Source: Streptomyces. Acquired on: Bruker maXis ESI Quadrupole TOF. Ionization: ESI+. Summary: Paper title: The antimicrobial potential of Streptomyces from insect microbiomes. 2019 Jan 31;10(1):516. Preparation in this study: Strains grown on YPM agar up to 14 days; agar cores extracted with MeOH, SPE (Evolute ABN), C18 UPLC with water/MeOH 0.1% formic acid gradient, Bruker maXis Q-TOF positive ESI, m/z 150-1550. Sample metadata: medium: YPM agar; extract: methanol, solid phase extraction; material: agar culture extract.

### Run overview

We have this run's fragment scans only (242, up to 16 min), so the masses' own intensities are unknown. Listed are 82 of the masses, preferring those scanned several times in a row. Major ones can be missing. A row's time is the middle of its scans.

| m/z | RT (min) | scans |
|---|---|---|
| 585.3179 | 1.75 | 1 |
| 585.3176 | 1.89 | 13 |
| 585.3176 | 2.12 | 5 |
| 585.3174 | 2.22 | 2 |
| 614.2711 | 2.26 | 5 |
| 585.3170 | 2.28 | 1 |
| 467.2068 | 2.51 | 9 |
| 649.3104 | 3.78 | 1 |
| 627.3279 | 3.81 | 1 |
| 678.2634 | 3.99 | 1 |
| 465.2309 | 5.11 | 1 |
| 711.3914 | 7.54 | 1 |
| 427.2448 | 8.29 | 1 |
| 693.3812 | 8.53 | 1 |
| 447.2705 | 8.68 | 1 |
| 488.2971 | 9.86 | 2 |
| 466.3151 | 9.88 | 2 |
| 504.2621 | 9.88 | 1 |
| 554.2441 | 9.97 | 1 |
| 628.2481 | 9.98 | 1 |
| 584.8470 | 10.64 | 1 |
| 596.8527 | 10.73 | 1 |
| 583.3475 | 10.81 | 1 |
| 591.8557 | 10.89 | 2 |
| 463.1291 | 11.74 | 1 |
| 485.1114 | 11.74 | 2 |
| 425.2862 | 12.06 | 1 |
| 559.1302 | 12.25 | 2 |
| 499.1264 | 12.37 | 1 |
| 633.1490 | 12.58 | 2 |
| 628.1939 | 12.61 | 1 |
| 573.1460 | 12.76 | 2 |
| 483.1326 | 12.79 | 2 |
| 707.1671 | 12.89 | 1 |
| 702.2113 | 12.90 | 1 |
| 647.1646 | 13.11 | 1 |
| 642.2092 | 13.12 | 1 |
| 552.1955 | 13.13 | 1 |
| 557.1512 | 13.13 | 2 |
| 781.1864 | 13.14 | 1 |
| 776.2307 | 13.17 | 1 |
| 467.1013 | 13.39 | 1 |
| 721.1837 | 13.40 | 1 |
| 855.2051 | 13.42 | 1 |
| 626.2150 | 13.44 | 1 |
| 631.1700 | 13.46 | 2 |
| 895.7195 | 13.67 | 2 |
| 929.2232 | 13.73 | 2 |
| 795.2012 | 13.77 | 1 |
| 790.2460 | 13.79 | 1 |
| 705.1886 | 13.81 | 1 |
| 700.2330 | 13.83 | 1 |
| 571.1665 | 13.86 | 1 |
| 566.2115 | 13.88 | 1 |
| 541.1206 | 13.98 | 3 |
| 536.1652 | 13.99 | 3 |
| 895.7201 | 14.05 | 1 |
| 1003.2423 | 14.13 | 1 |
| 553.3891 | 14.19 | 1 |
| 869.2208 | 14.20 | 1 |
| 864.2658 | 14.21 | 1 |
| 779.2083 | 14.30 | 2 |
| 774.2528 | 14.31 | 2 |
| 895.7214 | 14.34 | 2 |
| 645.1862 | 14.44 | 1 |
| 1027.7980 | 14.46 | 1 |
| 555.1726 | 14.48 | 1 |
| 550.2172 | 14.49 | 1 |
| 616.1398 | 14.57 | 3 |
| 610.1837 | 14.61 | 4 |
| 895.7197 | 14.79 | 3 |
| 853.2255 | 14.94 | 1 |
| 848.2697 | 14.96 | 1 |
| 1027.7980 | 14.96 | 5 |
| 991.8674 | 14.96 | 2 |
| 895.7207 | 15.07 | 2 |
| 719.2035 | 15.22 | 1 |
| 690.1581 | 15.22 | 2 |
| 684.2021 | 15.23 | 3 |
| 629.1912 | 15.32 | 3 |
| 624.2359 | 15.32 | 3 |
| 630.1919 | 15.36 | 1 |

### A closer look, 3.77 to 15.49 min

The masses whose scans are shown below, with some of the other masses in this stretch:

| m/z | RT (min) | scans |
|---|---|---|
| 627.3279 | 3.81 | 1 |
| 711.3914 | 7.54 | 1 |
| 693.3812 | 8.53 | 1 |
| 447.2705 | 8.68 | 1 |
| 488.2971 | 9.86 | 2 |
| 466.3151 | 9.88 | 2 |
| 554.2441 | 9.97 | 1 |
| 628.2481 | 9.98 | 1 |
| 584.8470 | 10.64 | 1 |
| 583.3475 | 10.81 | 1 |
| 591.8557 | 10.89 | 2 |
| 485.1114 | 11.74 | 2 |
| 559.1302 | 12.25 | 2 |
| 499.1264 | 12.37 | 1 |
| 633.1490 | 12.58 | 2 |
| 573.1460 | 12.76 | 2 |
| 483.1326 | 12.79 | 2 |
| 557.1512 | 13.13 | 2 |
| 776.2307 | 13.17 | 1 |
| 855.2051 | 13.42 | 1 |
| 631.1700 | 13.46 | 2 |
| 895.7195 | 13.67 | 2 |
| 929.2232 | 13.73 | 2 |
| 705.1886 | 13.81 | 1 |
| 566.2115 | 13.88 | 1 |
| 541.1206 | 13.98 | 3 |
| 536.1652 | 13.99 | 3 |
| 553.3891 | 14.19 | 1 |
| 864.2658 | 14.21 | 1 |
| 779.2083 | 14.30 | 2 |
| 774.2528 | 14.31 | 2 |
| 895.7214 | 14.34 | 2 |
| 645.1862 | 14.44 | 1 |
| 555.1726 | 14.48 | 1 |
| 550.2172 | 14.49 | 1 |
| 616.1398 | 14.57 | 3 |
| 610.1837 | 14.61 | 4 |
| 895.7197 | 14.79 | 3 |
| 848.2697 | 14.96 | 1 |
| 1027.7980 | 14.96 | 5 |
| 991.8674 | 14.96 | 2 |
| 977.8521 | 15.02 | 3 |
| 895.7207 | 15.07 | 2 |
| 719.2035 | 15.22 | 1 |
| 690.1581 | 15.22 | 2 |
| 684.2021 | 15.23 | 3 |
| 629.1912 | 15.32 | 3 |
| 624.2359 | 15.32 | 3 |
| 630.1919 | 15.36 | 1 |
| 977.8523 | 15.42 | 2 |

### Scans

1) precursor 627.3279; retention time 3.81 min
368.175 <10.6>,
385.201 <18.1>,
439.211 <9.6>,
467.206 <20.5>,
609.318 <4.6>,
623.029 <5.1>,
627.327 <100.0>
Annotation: Losses from the precursor: H2O to 609.318. Ranked ion formulas (unconfirmed): C39H47O7+, score 0.52; C37H48NaO7+, score 0.11. The first would be C39H46O7 as [M+H]+. Assuming C39H47O7+: peaks explained: 609.318 C39H45O6+, 467.206 C27H31O7+, 439.211 C26H31O6+, 385.201 C23H29O5+.

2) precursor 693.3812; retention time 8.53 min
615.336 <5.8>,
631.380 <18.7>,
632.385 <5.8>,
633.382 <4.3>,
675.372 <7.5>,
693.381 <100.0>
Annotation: Pentamycin, CCCCCC(O)C1C(=O)OC(C)C(O)C=CC=CC=CC=CC=C(C)C(O)C(O)C(O)CC(O)CC(O)CC(O)CC(O)CC1O or a close isomer (C35H58O12, [M+Na]+). Likely class: Macrolides and analogues.
Possible structures for C35H58O12 [M+Na]+ (probability):
- Pentamycin, CCCCCC(O)C1C(=O)OC(C)C(O)C=CC=CC=CC=CC=C(C)C(O)C(O)C(O)CC(O)CC(O)CC(O)CC(O)CC1O 0.48
- 16alpha,17alpha-epoxyfilipin V, CCCCCC(O)C1C(=O)OC(C)C(O)C=CC=CC=CC=CC2OC2(C)C(O)CC(O)CC(O)CC(O)CC(O)CC(O)CC1O 0.16
- CCCCCC(O)C1C(=O)OC(C)C(O)C=CC=CC=CC=CC(C)=CC(O)C(O)C(O)CC(O)CC(O)CC(O)CC(O)CC1O 0.05
- none of these 0.31
Annotated peaks:
- 615.336 = C29H52NaO12+ loss of C6H6
- 631.380 = C34H56NaO9+ loss of CH2O3
- 675.372 = C35H56NaO11+ loss of H2O
- 693.381 = C35H58NaO12+ (precursor)

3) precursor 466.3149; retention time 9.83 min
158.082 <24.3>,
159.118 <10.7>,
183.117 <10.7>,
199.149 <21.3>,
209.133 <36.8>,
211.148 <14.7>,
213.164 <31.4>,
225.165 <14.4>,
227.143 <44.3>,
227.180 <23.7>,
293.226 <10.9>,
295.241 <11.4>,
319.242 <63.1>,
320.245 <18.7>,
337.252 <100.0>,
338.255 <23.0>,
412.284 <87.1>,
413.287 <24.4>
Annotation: Putatively glycocholic acid (C26H43NO6, [M+H]+): CC(CCC(=O)NCC(=O)O)C1CCC2C3C(O)CC4CC(O)CCC4(C)C3CC(O)C12C. (Lipids and lipid-like molecules / Steroids and steroid derivatives).
Annotated peaks:
- 158.082 = C7H12NO3+ from *C(C)CCC(=O)NCC(=O)O
- 159.118 = C12H15+
- 183.117 = C14H15+
- 199.149 = C15H19+
- 209.133 = C16H17+
- 211.148 = C16H19+
- 213.164 = C16H21+
- 225.165 = C17H21+
- 227.143 = C16H19O+
- 227.180 = C17H23+
- 319.242 = C24H31+
- 337.252 = C24H33O+
- 412.284 = C26H38NO3+ loss of 3 H2O

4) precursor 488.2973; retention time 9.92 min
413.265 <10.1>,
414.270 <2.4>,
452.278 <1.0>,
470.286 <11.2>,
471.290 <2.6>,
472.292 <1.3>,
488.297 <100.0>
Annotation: Elutes with scan 3, and together they fit one molecule, C26H43NO6, as [M+H]+ there and [M+Na]+ here. Likely glycocholic acid, CC(CCC(=O)NCC(=O)O)C1CCC2C3C(O)CC4CC(O)CCC4(C)C3CC(O)C12C or a close isomer (C26H43NO6, [M+Na]+). Likely class: Steroids and steroid derivatives.
Possible structures for C26H43NO6 [M+Na]+ (probability):
- glycocholic acid, CC(CCC(=O)NCC(=O)O)C1CCC2C3C(O)CC4CC(O)CCC4(C)C3CC(O)C12C 0.39
- CC(CCC(=O)NCC(=O)O)C1CCC2C3CC(O)C4CC(O)CCC4(C)C3CC(O)C12C 0.11
- CC(CCC(=O)NCC(=O)O)C1CCC2C3(O)CCC4CC(O)CCC4(C)C3CC(O)C12C 0.05
- none of these 0.45
Annotated peaks:
- 413.265 = C24H38NaO4+ loss of C2H5NO2
- 470.286 = C26H41NNaO5+ loss of H2O
- 488.297 = C26H43NNaO6+ (precursor)

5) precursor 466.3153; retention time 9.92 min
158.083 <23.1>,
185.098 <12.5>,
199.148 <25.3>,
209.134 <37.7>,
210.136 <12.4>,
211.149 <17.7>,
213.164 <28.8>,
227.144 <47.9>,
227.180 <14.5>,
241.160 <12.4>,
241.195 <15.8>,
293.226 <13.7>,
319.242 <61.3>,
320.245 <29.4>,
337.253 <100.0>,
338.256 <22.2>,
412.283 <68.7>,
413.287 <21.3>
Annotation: C26H43NO6, [M+H]+: glycocholic acid or an isomer (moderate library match). CC(CCC(=O)NCC(=O)O)C1CCC2C3C(O)CC4CC(O)CCC4(C)C3CC(O)C12C Could also be glycohyocholic acid (CC(CCC(=O)NCC(=O)O)C1CCC2C3C(O)C(O)C4CC(O)CCC4(C)C3CCC12C). Compound class: Lipids and lipid-like molecules / Steroids and steroid derivatives.
Annotated peaks:
- 158.083 = C7H12NO3+
- 199.148 = C15H19+
- 209.134 = C16H17+
- 211.149 = C16H19+
- 213.164 = C16H21+
- 227.144 = C16H19O+
- 241.160 = C17H21O+
- 241.195 = C18H25+
- 319.242 = C24H31+
- 337.253 = C24H33O+

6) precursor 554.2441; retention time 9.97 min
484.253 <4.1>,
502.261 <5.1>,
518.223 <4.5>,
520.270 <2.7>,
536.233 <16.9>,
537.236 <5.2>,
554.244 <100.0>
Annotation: C27H34FN7O3P+ fits the precursor's mass; [M+H]+ of C27H33FN7O3P. Structure not assigned.

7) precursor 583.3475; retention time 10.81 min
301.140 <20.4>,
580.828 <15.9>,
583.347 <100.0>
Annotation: Ion formula probably C31H51O10+. Another ion of the same compound would help confirm this.

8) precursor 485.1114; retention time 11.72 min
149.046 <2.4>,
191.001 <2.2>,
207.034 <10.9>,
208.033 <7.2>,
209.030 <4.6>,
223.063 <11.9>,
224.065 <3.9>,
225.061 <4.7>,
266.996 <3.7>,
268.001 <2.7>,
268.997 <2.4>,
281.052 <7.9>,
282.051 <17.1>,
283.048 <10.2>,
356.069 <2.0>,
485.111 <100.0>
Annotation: Likely siloxane background ion.

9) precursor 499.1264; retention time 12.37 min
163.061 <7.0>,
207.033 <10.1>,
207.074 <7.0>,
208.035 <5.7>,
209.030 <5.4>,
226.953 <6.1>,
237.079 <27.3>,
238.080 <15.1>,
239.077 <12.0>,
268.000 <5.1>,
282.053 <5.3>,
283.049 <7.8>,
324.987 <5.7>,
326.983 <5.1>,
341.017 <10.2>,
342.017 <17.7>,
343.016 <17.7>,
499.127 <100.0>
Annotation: Likely metal adduct ion.

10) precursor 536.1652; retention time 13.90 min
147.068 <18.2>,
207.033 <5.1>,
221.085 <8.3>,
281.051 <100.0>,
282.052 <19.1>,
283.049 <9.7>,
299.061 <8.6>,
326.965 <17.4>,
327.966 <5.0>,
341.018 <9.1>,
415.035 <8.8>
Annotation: Likely siloxane background ion.

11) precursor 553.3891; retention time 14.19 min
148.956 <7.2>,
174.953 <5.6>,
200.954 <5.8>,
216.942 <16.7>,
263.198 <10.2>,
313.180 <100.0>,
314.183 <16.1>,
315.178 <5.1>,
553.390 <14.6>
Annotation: Ion formula probably C30H58NaO5S+.
Possible structures for C30H58O5S [M+Na]+ (probability):
- Didodecyl 3,3'-sulphinylbispropionate, CCCCCCCCCCCCOC(=O)CC[S+]([O-])CCC(=O)OCCCCCCCCCCCC 0.37
- none of these 0.63
Annotated peaks:
- 263.198 = C15H28NaO2+
- 313.180 = C15H30NaO3S+
- 553.390 = C30H58NaO5S+ (precursor)

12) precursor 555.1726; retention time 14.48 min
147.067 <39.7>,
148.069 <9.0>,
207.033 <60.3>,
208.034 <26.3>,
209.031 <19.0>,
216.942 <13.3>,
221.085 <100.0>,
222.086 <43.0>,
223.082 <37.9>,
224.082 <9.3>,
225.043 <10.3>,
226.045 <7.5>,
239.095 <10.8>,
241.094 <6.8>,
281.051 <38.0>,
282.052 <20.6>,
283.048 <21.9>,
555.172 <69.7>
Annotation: Likely siloxane background ion.

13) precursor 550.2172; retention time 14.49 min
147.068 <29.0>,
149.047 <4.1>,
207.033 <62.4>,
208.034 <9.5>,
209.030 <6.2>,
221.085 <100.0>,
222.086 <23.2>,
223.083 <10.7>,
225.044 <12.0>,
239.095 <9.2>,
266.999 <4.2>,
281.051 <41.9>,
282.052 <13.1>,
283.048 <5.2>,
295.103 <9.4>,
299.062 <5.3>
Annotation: Likely siloxane background ion.

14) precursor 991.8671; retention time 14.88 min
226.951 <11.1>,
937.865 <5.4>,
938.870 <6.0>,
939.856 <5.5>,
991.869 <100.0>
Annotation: Likely siloxane background ion. This scan alone may not settle the call.

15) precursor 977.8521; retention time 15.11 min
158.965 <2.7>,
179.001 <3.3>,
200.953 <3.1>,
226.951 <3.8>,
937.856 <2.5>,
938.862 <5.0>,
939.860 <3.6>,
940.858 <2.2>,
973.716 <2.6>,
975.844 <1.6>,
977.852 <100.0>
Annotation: Likely siloxane background ion. This scan alone may not settle the call.

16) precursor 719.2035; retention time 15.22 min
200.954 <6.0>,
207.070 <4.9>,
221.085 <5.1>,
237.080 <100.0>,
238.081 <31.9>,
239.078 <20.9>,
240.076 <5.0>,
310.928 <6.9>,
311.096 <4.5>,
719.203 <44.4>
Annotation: Ranked ion formulas (unconfirmed): C27H45O18P2+, score 0.17.

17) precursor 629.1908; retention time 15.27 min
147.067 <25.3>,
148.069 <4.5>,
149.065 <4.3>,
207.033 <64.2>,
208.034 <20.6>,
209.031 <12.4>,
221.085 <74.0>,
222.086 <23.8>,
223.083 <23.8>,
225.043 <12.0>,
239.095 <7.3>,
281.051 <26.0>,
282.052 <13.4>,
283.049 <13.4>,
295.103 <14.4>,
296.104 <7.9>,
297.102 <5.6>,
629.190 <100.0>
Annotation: Likely siloxane background ion.

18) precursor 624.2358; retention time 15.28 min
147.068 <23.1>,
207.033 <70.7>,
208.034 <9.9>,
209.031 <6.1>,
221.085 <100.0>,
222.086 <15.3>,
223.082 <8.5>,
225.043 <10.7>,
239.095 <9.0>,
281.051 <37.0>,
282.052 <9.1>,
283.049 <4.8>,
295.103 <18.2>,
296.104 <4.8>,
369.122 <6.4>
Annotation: Likely siloxane background ion.

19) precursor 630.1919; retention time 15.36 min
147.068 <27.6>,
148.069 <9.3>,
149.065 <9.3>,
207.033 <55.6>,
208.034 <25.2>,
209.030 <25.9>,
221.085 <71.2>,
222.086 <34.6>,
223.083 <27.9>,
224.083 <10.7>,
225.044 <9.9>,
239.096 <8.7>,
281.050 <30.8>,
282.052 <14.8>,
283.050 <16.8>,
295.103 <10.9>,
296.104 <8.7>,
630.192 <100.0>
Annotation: Likely siloxane background ion.

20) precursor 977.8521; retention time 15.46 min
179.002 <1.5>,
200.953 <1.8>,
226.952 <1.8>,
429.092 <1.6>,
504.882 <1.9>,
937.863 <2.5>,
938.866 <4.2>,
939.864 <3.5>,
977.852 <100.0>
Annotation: Likely siloxane background ion. This scan alone may not settle the call.

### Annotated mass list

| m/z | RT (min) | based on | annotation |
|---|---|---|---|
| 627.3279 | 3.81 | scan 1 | not assigned |
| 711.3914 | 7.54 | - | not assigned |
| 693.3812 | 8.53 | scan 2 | Pentamycin or an isomer, C35H58O12 [M+Na]+ |
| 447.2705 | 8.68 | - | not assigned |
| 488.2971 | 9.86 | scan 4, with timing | probably [M+Na]+ of the molecule that gives 466.3151 (putatively glycocholic acid) |
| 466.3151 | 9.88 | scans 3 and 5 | putatively glycocholic acid, C26H43NO6 [M+H]+ |
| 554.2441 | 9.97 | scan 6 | probably C27H33FN7O3P [M+H]+ |
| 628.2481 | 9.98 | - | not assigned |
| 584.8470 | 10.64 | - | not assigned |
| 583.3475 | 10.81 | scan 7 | tentatively C31H51O10+ |
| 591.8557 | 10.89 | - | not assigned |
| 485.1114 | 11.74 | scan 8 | probably a siloxane background ion |
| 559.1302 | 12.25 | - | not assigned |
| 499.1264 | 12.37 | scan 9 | probably a metal adduct ion |
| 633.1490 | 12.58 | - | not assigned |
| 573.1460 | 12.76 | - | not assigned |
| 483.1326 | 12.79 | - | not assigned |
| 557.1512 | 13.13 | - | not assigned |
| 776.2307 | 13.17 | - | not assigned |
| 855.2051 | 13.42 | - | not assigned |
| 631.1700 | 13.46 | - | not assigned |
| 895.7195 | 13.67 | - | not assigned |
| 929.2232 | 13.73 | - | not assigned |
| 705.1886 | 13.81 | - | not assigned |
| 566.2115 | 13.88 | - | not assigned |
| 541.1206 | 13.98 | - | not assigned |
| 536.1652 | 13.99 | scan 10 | probably a siloxane background ion |
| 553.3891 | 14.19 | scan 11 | tentatively C30H58NaO5S+ |
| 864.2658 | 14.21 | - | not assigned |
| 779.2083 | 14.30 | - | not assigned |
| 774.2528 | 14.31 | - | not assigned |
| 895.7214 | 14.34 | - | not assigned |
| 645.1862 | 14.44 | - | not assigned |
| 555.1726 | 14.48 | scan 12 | probably a siloxane background ion |
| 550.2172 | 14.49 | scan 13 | probably a siloxane background ion |
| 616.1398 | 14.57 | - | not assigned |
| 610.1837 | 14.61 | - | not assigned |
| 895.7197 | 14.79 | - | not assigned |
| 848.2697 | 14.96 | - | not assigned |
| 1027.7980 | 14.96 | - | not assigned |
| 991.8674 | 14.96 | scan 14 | probably a siloxane background ion |
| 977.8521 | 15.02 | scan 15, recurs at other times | probably a siloxane background ion (perhaps background, or a peak's tail) |
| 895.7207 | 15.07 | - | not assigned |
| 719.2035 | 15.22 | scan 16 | not assigned |
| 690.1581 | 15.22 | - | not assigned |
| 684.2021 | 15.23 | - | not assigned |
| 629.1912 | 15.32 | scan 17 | probably a siloxane background ion |
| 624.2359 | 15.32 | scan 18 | probably a siloxane background ion |
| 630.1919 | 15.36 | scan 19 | probably a siloxane background ion |
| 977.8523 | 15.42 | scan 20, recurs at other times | probably a siloxane background ion (perhaps background, or a peak's tail) |

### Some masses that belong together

- At 9.88 min, 2 masses probably come from one molecule, putatively glycocholic acid (C26H43NO6): 466.3151 [M+H]+ and 488.2971 [M+Na]+.